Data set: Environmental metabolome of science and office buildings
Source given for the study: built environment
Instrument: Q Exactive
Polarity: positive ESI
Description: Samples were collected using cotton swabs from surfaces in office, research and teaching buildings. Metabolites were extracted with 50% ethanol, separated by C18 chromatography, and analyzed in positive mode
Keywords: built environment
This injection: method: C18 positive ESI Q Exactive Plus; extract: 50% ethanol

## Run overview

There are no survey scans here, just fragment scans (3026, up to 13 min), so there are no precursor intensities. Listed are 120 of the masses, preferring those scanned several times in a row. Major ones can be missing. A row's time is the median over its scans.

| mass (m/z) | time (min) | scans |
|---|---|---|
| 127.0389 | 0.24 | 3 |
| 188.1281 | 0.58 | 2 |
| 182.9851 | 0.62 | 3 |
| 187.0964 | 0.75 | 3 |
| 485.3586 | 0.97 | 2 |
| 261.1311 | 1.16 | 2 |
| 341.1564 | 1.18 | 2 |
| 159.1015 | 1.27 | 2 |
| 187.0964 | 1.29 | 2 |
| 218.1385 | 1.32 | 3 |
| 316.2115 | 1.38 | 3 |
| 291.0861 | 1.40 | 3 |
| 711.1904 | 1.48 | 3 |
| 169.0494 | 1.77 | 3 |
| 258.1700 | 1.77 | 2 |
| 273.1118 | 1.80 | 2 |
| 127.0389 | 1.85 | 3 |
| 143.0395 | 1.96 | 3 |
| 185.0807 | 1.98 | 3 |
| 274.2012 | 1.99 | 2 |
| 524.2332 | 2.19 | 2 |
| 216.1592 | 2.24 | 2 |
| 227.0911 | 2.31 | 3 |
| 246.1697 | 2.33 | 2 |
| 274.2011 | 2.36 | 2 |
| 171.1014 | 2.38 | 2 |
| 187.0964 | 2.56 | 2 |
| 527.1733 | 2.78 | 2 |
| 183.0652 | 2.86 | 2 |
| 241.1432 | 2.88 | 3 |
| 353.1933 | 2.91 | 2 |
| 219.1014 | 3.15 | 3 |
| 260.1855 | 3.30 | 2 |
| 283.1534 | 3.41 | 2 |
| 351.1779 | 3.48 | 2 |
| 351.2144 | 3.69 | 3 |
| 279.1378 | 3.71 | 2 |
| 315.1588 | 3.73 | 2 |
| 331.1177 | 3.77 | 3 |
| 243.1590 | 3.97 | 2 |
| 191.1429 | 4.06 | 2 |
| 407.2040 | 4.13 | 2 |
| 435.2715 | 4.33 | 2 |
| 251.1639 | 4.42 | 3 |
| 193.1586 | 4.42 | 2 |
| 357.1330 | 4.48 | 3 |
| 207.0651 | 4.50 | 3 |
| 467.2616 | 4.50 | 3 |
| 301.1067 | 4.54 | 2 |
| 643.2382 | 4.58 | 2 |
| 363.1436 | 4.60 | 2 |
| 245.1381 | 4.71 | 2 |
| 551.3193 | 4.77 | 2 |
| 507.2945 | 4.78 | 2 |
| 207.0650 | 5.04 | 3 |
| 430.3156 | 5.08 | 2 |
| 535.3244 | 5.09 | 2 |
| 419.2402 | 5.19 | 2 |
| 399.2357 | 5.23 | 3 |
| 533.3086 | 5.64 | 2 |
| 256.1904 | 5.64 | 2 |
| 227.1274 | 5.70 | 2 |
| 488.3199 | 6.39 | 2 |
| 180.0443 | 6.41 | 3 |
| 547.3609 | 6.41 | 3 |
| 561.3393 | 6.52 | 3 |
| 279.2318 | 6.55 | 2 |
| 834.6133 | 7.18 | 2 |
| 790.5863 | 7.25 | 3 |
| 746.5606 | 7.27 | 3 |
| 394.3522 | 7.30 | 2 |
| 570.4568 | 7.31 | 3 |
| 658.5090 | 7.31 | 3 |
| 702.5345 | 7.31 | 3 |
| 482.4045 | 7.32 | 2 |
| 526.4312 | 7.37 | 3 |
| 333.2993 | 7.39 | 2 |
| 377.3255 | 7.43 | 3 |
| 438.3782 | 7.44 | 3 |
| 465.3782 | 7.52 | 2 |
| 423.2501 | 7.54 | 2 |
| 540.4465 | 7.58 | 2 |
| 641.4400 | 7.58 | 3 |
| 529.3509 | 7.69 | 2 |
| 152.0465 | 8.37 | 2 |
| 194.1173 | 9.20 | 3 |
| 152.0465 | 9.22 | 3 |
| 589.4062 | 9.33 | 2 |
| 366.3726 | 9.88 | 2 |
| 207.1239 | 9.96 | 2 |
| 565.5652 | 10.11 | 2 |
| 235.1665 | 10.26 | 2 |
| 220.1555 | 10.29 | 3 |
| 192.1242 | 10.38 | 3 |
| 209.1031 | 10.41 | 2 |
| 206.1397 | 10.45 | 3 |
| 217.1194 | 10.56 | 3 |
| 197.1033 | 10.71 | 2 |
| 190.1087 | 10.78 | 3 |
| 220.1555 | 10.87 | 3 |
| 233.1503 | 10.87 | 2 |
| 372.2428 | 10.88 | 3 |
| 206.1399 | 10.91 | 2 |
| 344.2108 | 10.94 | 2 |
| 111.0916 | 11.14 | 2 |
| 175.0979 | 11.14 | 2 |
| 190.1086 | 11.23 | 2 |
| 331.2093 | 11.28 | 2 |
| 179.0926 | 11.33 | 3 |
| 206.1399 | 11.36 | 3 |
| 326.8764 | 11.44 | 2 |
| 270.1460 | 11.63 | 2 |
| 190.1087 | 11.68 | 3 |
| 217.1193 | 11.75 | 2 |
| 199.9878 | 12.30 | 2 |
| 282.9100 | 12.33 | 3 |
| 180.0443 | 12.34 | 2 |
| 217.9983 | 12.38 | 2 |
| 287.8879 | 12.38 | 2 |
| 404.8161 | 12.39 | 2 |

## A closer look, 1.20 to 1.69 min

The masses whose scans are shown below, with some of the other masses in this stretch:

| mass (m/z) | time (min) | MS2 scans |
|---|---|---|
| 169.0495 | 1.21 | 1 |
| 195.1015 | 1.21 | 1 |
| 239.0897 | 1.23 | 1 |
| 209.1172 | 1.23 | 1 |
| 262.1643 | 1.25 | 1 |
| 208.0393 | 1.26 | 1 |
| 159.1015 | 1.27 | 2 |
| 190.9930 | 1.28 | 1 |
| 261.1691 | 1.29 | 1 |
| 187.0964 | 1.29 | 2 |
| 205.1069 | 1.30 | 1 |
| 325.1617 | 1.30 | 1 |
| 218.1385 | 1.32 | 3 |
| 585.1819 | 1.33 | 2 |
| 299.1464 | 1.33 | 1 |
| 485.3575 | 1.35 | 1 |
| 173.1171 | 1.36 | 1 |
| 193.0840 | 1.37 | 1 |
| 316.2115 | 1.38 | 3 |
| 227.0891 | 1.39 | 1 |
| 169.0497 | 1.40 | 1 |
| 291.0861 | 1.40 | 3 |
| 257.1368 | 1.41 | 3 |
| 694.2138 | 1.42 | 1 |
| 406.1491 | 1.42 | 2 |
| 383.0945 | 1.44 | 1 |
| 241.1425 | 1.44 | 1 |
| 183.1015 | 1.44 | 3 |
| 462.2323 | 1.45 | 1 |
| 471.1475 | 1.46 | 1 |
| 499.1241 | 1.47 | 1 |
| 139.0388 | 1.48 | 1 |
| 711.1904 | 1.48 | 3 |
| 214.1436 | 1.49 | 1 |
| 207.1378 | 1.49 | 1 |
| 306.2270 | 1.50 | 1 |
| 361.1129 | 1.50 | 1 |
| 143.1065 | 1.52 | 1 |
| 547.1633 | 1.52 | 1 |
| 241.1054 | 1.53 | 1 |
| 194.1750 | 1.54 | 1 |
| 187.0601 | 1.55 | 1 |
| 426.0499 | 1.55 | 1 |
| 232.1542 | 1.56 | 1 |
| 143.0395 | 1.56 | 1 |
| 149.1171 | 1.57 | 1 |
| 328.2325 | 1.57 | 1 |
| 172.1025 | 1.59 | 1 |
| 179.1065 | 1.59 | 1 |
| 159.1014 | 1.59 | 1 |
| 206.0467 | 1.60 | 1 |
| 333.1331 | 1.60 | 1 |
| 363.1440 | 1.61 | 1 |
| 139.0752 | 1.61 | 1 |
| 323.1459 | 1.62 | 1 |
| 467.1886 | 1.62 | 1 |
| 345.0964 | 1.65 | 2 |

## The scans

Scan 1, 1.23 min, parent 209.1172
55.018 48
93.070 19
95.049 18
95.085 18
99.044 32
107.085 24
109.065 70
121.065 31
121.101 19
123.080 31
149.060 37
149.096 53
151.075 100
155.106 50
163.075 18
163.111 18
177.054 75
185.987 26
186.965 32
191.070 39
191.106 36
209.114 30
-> The ion is C12H17O3+. Confidence 0.99.
Assigned peaks: 55.018 C3H3O+; 93.070 C7H9+; 95.049 C6H7O+; 95.085 C7H11+; 99.044 C5H7O2+; 107.085 C8H11+; 109.065 C7H9O+; 121.065 C8H9O+ loss of C4H8O2; 121.101 C9H13+ loss of C3H4O3; 149.060 C9H9O2+ loss of C3H8O; 149.096 C10H13O+ loss of C2H4O2; 151.075 C9H11O2+ loss of C3H6O; 155.106 C9H15O2+ loss of C3H2O; 163.075 C10H11O2+ loss of C2H6O; 163.111 C11H15O+ loss of CH2O2; 191.106 C12H15O2+ loss of H2O

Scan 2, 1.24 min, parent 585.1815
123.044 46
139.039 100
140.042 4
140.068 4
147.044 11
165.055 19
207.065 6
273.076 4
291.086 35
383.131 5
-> Ion C26H33O15+, likely [M+H]+ of C26H32O15; structure open. Confidence 0.98.
Assigned peaks: 123.044 C7H7O2+; 139.039 C7H7O3+; 147.044 C9H7O2+; 165.055 C9H9O3+; 207.065 C11H11O4+; 273.076 C15H13O5+; 291.086 C15H15O6+

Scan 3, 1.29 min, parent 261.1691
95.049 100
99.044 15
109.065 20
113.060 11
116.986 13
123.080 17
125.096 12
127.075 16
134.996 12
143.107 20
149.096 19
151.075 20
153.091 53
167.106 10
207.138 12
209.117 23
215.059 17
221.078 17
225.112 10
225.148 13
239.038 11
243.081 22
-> Ion formula probably C13H25O5+. Confidence 0.61.
Assigned peaks: 95.049 C6H7O+; 99.044 C5H7O2+; 109.065 C7H9O+; 113.060 C6H9O2+; 125.096 C8H13O+; 127.075 C7H11O2+; 143.107 C8H15O2+; 149.096 C10H13O+; 167.106 C10H15O2+; 207.138 C13H19O2+ loss of 3 H2O; 209.117 C12H17O3+; 225.148 C13H21O3+ loss of 2 H2O

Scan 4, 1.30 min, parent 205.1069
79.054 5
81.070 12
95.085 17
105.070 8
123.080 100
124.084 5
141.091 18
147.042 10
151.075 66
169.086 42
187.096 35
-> Level 3: related to the [M+H]+ ion of Hydroxysebacic acid, O=C(O)CCCCCCC(O)CC(=O)O, with -CH2 (-14.0157 Da). So [M+H]+ of C9H16O5. Treat the relationship as a lead only.
Assigned peaks: 79.054 C6H7+; 81.070 C6H9+; 95.085 C7H11+; 105.070 C8H9+; 141.091 C8H13O2+ loss of CH2O2 + H2O; 151.075 C9H11O2+ loss of 3 H2O; 169.086 C9H13O3+ loss of 2 H2O; 187.096 C9H15O4+ loss of H2O

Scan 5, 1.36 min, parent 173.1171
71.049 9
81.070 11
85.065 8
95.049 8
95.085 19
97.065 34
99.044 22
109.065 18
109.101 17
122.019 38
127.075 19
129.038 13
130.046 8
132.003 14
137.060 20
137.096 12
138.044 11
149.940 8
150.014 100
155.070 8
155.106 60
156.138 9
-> Ion C9H17O3+, likely [M+H]+ of C9H16O3; structure open. Confidence 0.84.
Assigned peaks: 71.049 C4H7O+; 81.070 C6H9+ loss of C3H8O3; 85.065 C5H9O+ loss of C4H8O2; 95.049 C6H7O+; 95.085 C7H11+ loss of C2H6O3; 97.065 C6H9O+ loss of C3H8O2; 99.044 C5H7O2+ loss of C4H10O; 109.065 C7H9O+; 109.101 C8H13+ loss of CH2O2 + H2O; 127.075 C7H11O2+ loss of C2H6O; 137.096 C9H13O+ loss of 2 H2O; 155.106 C9H15O2+ loss of H2O

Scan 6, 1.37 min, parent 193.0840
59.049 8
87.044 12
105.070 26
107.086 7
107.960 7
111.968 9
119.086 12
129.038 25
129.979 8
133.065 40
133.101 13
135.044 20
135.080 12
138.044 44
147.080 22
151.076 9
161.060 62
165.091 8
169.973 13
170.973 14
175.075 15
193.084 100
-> Ion formula probably C9H14NaO3+. This spectrum alone may not be enough to confirm it.

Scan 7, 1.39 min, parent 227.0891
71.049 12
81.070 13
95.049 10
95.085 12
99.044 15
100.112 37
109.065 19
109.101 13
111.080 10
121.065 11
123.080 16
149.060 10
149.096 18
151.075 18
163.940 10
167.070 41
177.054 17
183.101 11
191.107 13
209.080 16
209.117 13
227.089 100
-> The ion is C9H16NaO5+. Another ion of the same compound would help confirm this. Confidence 0.96.
Assigned peaks: 71.049 C4H7O+; 81.070 C6H9+; 95.049 C6H7O+; 95.085 C7H11+; 99.044 C5H7O2+; 109.065 C7H9O+; 109.101 C8H13+; 111.080 C7H11O+; 121.065 C8H9O+; 149.060 C9H9O2+; 151.075 C9H11O2+; 167.070 C9H11O3+; 227.089 C9H16NaO5+ precursor

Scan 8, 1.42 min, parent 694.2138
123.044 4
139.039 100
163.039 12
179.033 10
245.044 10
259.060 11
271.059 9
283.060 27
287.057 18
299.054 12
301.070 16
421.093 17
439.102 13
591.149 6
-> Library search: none. No formula scored well. By mass alone: 139.039 C7H7O3+.

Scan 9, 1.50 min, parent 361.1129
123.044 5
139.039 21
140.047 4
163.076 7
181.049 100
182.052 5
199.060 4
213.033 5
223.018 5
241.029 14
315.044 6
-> Ion C15H21O10+, likely [M+H]+ of C15H20O10; structure open. Confidence 0.72.
Assigned peaks: 123.044 C7H7O2+; 139.039 C7H7O3+; 163.076 C10H11O2+; 181.049 C9H9O4+; 199.060 C9H11O5+

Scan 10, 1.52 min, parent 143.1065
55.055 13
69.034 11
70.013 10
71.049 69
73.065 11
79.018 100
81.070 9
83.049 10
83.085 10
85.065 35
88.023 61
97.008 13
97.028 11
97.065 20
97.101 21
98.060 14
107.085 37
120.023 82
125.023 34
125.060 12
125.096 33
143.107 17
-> Ion C8H15O2+, likely [M+H]+ of C8H14O2; structure open.

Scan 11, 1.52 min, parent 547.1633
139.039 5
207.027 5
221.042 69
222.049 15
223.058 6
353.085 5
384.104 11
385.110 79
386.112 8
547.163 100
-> Ion C21H32NaO15+, likely [M+Na]+ of C21H32O15; structure open. Confidence 0.90.
Ranked candidates for C21H32O15 [M+Na]+: COc1cc(OC2OC(CO)C(O)C(O)C2O)c(OC)c(OC)c1OC1OC(CO)C(O)C(O)C1O (in silico), p=5%; COc1cc(OC)c(OC2OC(CO)C(O)C(O)C2O)c(OC)c1OC1OC(CO)C(O)C(O)C1O (in silico), p=5%; COc1cc(OC2OC(CO)C(O)C(O)C2O)c(OC2OC(CO)C(O)C(O)C2O)c(OC)c1OC (in silico), p=3%; something else, p=87%
Assigned peaks: 139.039 C7H7O3+; 207.027 C8H8NaO5+; 221.042 C9H10NaO5+; 222.049 C9H11NaO5+•; 223.058 C9H12NaO5+; 353.085 C14H18NaO9+; 385.110 C15H22NaO10+; 547.163 C21H32NaO15+ precursor

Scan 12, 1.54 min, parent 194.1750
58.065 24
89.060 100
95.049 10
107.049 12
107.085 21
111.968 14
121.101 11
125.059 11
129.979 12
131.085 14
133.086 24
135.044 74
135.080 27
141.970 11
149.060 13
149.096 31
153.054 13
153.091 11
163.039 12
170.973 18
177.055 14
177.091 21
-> Ion formula probably C9H24NO3+. This spectrum alone may not be enough to confirm it.

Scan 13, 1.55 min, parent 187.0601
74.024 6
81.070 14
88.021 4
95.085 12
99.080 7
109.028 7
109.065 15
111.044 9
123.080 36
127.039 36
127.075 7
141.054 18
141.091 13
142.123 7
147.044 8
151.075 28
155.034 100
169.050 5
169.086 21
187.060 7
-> Ion C8H11O5+, likely [M+H]+ of C8H10O5; structure open. Confidence 0.81.
Ranked candidates for C8H10O5 [M+H]+: methyl 2-(3-methoxy-5-oxo-2H-furan-2-yl)acetate, COC(=O)CC1OC(=O)C=C1OC, p=18%; something else, p=82%
Assigned peaks: 81.070 C6H9+; 99.080 C6H11O+ loss of C2O4; 109.028 C6H5O2+ loss of C2H6O3; 109.065 C7H9O+ loss of CH2O4; 111.044 C6H7O2+ loss of C2H4O3; 127.039 C6H7O3+ loss of C2H4O2; 141.054 C7H9O3+ loss of CH2O2; 155.034 C7H7O4+ loss of CH4O; 169.050 C8H9O4+ loss of H2O; 187.060 C8H11O5+ precursor

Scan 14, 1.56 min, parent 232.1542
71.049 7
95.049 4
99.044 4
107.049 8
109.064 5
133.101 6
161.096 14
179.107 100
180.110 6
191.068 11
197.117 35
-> Ion C11H22NO4+, likely [M+NH4]+ of C11H18O4; structure open. Confidence 0.97.
Assigned peaks: 71.049 C4H7O+; 95.049 C6H7O+; 99.044 C5H7O2+; 107.049 C7H7O+; 109.064 C7H9O+; 133.101 C10H13+; 161.096 C11H13O+; 179.107 C11H15O2+ loss of 2 H2O + NH3; 197.117 C11H17O3+ loss of H2O + NH3

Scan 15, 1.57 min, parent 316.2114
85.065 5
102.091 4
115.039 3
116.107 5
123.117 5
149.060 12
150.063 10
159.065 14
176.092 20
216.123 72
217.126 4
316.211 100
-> Tentatively COC(=O)CCC(=O)OCCN1C(C)(C)CC(O)CC1(C)C (C16H29NO5, [M+H]+). Confidence 0.63.
Ranked candidates for C16H29NO5 [M+H]+: COC(=O)CCC(=O)OCCN1C(C)(C)CC(O)CC1(C)C, p=63%; C=C(CC(=O)OC)OOCCN1C(C)(C)CC(O)CC1(C)C, p=6%; COC(=O)CCC(=O)OCCN1C(C)(C)CCC(O)C1(C)C, p=3%; something else, p=28%
Assigned peaks: 85.065 C5H9O+; 102.091 C5H12NO+; 115.039 C5H7O3+; 116.107 C6H14NO+; 123.117 C9H15+; 149.060 C9H9O2+; 159.065 C7H11O4+; 176.092 C7H14NO4+; 216.123 C10H18NO4+; 316.211 C16H30NO5+ precursor

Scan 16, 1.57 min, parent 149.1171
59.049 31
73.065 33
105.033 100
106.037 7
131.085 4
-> Ion C7H17O3+, likely [M+H]+ of C7H16O3; structure open.

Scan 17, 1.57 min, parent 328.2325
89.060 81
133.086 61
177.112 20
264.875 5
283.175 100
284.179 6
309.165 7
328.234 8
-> Tentatively CCOCCOCCOCCOCCOCCOCCO (C14H30O7, [M+NH4]+). Confidence 0.62. Class: Organooxygen compounds.
Ranked candidates for C14H30O7 [M+NH4]+: CCOCCOCCOCCOCCOCCOCCO, p=62%; something else, p=38%
Assigned peaks: 89.060 C4H9O2+; 133.086 C6H13O3+; 177.112 C8H17O4+; 283.175 C12H27O7+ loss of C2H7N; 328.234 C14H34NO7+ precursor

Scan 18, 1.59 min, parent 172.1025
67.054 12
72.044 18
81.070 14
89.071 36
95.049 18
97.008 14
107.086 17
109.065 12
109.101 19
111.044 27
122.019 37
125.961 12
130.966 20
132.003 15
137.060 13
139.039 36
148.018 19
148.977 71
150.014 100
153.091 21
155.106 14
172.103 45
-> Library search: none. No formula scored well. By mass alone: 109.101 C8H13+.

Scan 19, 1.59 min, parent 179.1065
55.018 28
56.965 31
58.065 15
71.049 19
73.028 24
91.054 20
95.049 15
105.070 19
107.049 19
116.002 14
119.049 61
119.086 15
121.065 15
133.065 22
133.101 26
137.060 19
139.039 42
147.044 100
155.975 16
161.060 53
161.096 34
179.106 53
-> The ion is C11H15O2+. Confidence 1.00.
Assigned peaks: 55.018 C3H3O+; 71.049 C4H7O+; 73.028 C3H5O2+; 91.054 C7H7+ loss of C4H8O2; 95.049 C6H7O+ loss of C5H8O; 105.070 C8H9+ loss of C3H6O2; 107.049 C7H7O+ loss of C4H8O; 119.049 C8H7O+ loss of C3H8O; 119.086 C9H11+ loss of C2H4O2; 121.065 C8H9O+ loss of C3H6O; 133.065 C9H9O+ loss of C2H6O; 133.101 C10H13+ loss of CH2O2; 137.060 C8H9O2+ loss of C3H6; 161.096 C11H13O+ loss of H2O; 179.106 C11H15O2+ precursor

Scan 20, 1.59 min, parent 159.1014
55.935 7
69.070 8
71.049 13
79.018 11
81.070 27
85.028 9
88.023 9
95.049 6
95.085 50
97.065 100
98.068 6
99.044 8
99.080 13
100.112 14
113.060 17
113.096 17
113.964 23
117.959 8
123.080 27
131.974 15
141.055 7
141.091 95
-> Ion C8H15O3+, likely [M+H]+ of C8H14O3; structure open. Confidence 0.90.
Assigned peaks: 69.070 C5H9+ loss of C3H6O3; 71.049 C4H7O+ loss of C4H8O2; 79.018 C5H3O+; 81.070 C6H9+ loss of C2H6O3; 85.028 C4H5O2+ loss of C4H10O; 95.049 C6H7O+; 95.085 C7H11+ loss of CH2O2 + H2O; 97.065 C6H9O+ loss of C2H6O2; 99.044 C5H7O2+ loss of C3H8O; 99.080 C6H11O+ loss of C2H4O2; 113.060 C6H9O2+ loss of C2H6O; 113.096 C7H13O+ loss of CH2O2; 141.091 C8H13O2+ loss of H2O

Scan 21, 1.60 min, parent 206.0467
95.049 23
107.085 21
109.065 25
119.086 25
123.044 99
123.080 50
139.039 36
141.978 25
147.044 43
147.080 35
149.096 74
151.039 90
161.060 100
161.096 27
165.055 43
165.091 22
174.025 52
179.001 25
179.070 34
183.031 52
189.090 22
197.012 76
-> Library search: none. No formula scored well. By mass alone: 139.039 C7H7O3+, 109.065 C7H9O+, 95.049 C6H7O+.

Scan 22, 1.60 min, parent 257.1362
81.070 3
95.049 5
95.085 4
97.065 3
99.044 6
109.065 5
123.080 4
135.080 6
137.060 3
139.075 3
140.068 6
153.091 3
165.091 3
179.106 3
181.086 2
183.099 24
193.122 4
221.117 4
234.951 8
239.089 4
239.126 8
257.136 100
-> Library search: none. No formula scored well. Precursor loses H2O to 239.126. By mass alone: 99.044 C5H7O2+, 95.085 C7H11+, 81.070 C6H9+.

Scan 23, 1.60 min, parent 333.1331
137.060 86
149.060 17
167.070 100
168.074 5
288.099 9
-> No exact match. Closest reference: Epiafzelechin Trimethyl Ether, COc1ccc(C2Oc3cc(OC)cc(OC)c3CC2O)cc1 ([M+H]+ 317.1384), shifted by +15.9949 (+O). Likely C18H20O6, observed as [M+H]+. Treat the relationship as a lead only.
Assigned peaks: 137.060 C8H9O2+; 167.070 C9H11O3+

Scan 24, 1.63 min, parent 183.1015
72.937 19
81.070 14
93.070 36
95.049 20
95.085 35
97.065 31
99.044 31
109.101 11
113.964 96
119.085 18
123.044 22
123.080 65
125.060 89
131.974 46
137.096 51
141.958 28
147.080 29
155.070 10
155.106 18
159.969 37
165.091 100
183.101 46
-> The ion is C10H15O3+. Confidence 1.00.
Assigned peaks: 81.070 C6H9+; 93.070 C7H9+ loss of C3H6O3; 95.049 C6H7O+ loss of C4H8O2; 95.085 C7H11+ loss of C3H4O3; 97.065 C6H9O+ loss of C4H6O2; 99.044 C5H7O2+ loss of C5H8O; 109.101 C8H13+ loss of C2H2O3; 119.085 C9H11+ loss of CH2O2 + H2O; 123.044 C7H7O2+ loss of C3H8O; 125.060 C7H9O2+ loss of C3H6O; 137.096 C9H13O+ loss of CH2O2; 147.080 C10H11O+ loss of 2 H2O; 155.070 C8H11O3+ loss of C2H4; 155.106 C9H15O2+ loss of CO; 165.091 C10H13O2+ loss of H2O; 183.101 C10H15O3+ precursor

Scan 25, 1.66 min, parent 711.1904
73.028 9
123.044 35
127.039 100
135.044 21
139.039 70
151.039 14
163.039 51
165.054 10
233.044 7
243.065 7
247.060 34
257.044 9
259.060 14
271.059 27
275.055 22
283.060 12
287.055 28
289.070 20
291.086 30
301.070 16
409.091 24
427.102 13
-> Ion C35H35O16+, likely [M+H]+ of C35H34O16; structure open. Confidence 0.98.
Ranked candidates for C35H34O16 [M+H]+: Oc1cc(O)c2c(c1)OC(c1ccc(O)c(O)c1)C(OC1OCC(O)C(O)C1O)C2c1c(O)cc(O)c2c1OC(c1ccc(O)c(O)c1)C(O)C2 (in silico), p=16%; Oc1cc(O)c2c(c1)OC(c1ccc(O)c(O)c1)C(O)C2c1c(OC2OCC(O)C(O)C2O)cc(O)c2c1OC(c1ccc(O)c(O)c1)C(O)C2, p=6%; something else, p=78%
Assigned peaks: 73.028 C3H5O2+; 123.044 C7H7O2+; 127.039 C6H7O3+; 135.044 C8H7O2+; 139.039 C7H7O3+; 151.039 C8H7O3+; 163.039 C9H7O3+; 165.054 C9H9O3+; 233.044 C12H9O5+; 243.065 C14H11O4+; 247.060 C13H11O5+; 257.044 C14H9O5+; 259.060 C14H11O5+; 271.059 C15H11O5+; 275.055 C14H11O6+; 283.060 C16H11O5+; 287.055 C15H11O6+; 289.070 C15H13O6+; 291.086 C15H15O6+; 301.070 C16H13O6+; 409.091 C22H17O8+; 427.102 C22H19O9+

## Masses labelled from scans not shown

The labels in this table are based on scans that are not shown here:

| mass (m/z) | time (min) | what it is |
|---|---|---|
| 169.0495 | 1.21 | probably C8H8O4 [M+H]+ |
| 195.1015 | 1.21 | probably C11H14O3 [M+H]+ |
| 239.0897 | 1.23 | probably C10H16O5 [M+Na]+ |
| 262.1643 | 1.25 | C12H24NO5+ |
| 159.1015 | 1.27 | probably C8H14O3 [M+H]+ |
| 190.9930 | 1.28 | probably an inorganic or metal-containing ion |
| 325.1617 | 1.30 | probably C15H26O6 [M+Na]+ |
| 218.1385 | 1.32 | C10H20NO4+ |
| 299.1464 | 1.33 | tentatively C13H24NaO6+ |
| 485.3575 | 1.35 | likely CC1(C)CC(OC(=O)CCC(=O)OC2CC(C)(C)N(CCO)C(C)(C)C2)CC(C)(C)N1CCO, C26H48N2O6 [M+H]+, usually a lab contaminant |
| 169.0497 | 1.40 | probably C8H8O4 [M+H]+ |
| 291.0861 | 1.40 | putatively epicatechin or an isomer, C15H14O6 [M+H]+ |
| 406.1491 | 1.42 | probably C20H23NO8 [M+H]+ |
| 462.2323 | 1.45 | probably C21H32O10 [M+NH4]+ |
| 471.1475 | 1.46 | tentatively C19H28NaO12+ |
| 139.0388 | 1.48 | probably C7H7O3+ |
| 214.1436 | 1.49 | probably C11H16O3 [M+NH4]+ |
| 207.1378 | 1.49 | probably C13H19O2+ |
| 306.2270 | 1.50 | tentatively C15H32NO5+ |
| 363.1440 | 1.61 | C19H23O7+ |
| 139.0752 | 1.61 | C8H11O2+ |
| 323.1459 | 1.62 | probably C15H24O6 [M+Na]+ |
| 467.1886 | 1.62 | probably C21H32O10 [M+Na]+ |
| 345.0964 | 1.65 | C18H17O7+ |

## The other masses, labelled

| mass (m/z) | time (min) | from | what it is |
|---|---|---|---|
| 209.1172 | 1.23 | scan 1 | C12H17O3+ |
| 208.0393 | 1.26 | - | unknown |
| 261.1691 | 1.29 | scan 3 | tentatively C13H25O5+ |
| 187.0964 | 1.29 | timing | probably [M+H-H2O]+ of the molecule that gives 205.1069 (C9H16O5) |
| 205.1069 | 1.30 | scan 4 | probably C9H16O5 [M+H]+ |
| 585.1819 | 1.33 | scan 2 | probably C26H32O15 [M+H]+ |
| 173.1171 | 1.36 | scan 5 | probably C9H16O3 [M+H]+ |
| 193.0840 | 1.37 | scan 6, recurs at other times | tentatively C9H14NaO3+ (perhaps background, or a peak's tail) |
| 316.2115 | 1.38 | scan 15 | tentatively COC(=O)CCC(=O)OCCN1C(C)(C)CC(O)CC1(C)C, C16H29NO5 [M+H]+, usually a lab contaminant |
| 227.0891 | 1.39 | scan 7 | probably C9H16NaO5+ |
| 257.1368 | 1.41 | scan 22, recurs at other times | unknown (perhaps background, or a peak's tail) |
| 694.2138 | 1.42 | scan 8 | unknown |
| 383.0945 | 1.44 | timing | probably [M+Na]+ of the molecule that gives 361.1129 (C15H20O10) |
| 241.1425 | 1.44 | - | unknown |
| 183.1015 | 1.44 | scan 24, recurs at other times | C10H15O3+ (perhaps background, or a peak's tail) |
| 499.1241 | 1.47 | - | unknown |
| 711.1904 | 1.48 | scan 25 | probably C35H34O16 [M+H]+ |
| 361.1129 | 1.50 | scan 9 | probably C15H20O10 [M+H]+ |
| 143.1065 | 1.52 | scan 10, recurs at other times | probably C8H14O2 [M+H]+ (perhaps background, or a peak's tail) |
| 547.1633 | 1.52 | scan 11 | probably C21H32O15 [M+Na]+ |
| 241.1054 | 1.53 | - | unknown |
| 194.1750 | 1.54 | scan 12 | tentatively C9H24NO3+ |
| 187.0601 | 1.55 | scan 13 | probably C8H10O5 [M+H]+ |
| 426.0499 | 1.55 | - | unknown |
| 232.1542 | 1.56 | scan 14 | probably C11H18O4 [M+NH4]+ |
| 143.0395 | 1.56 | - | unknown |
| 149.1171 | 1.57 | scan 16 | probably C7H16O3 [M+H]+ |
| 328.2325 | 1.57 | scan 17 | tentatively CCOCCOCCOCCOCCOCCOCCO, C14H30O7 [M+NH4]+, usually a lab contaminant |
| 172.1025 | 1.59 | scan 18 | unknown |
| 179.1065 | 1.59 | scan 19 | C11H15O2+ |
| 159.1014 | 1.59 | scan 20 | probably C8H14O3 [M+H]+ |
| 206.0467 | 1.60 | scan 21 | unknown |
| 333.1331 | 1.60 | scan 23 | probably C18H20O6 [M+H]+ |

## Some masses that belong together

- At 1.30 min, 2 masses probably come from one molecule, C9H16O5: 205.1069 [M+H]+ and 187.0964 [M+H-H2O]+.
- At 1.50 min, 2 masses probably come from one molecule, C15H20O10: 361.1129 [M+H]+ and 383.0945 [M+Na]+.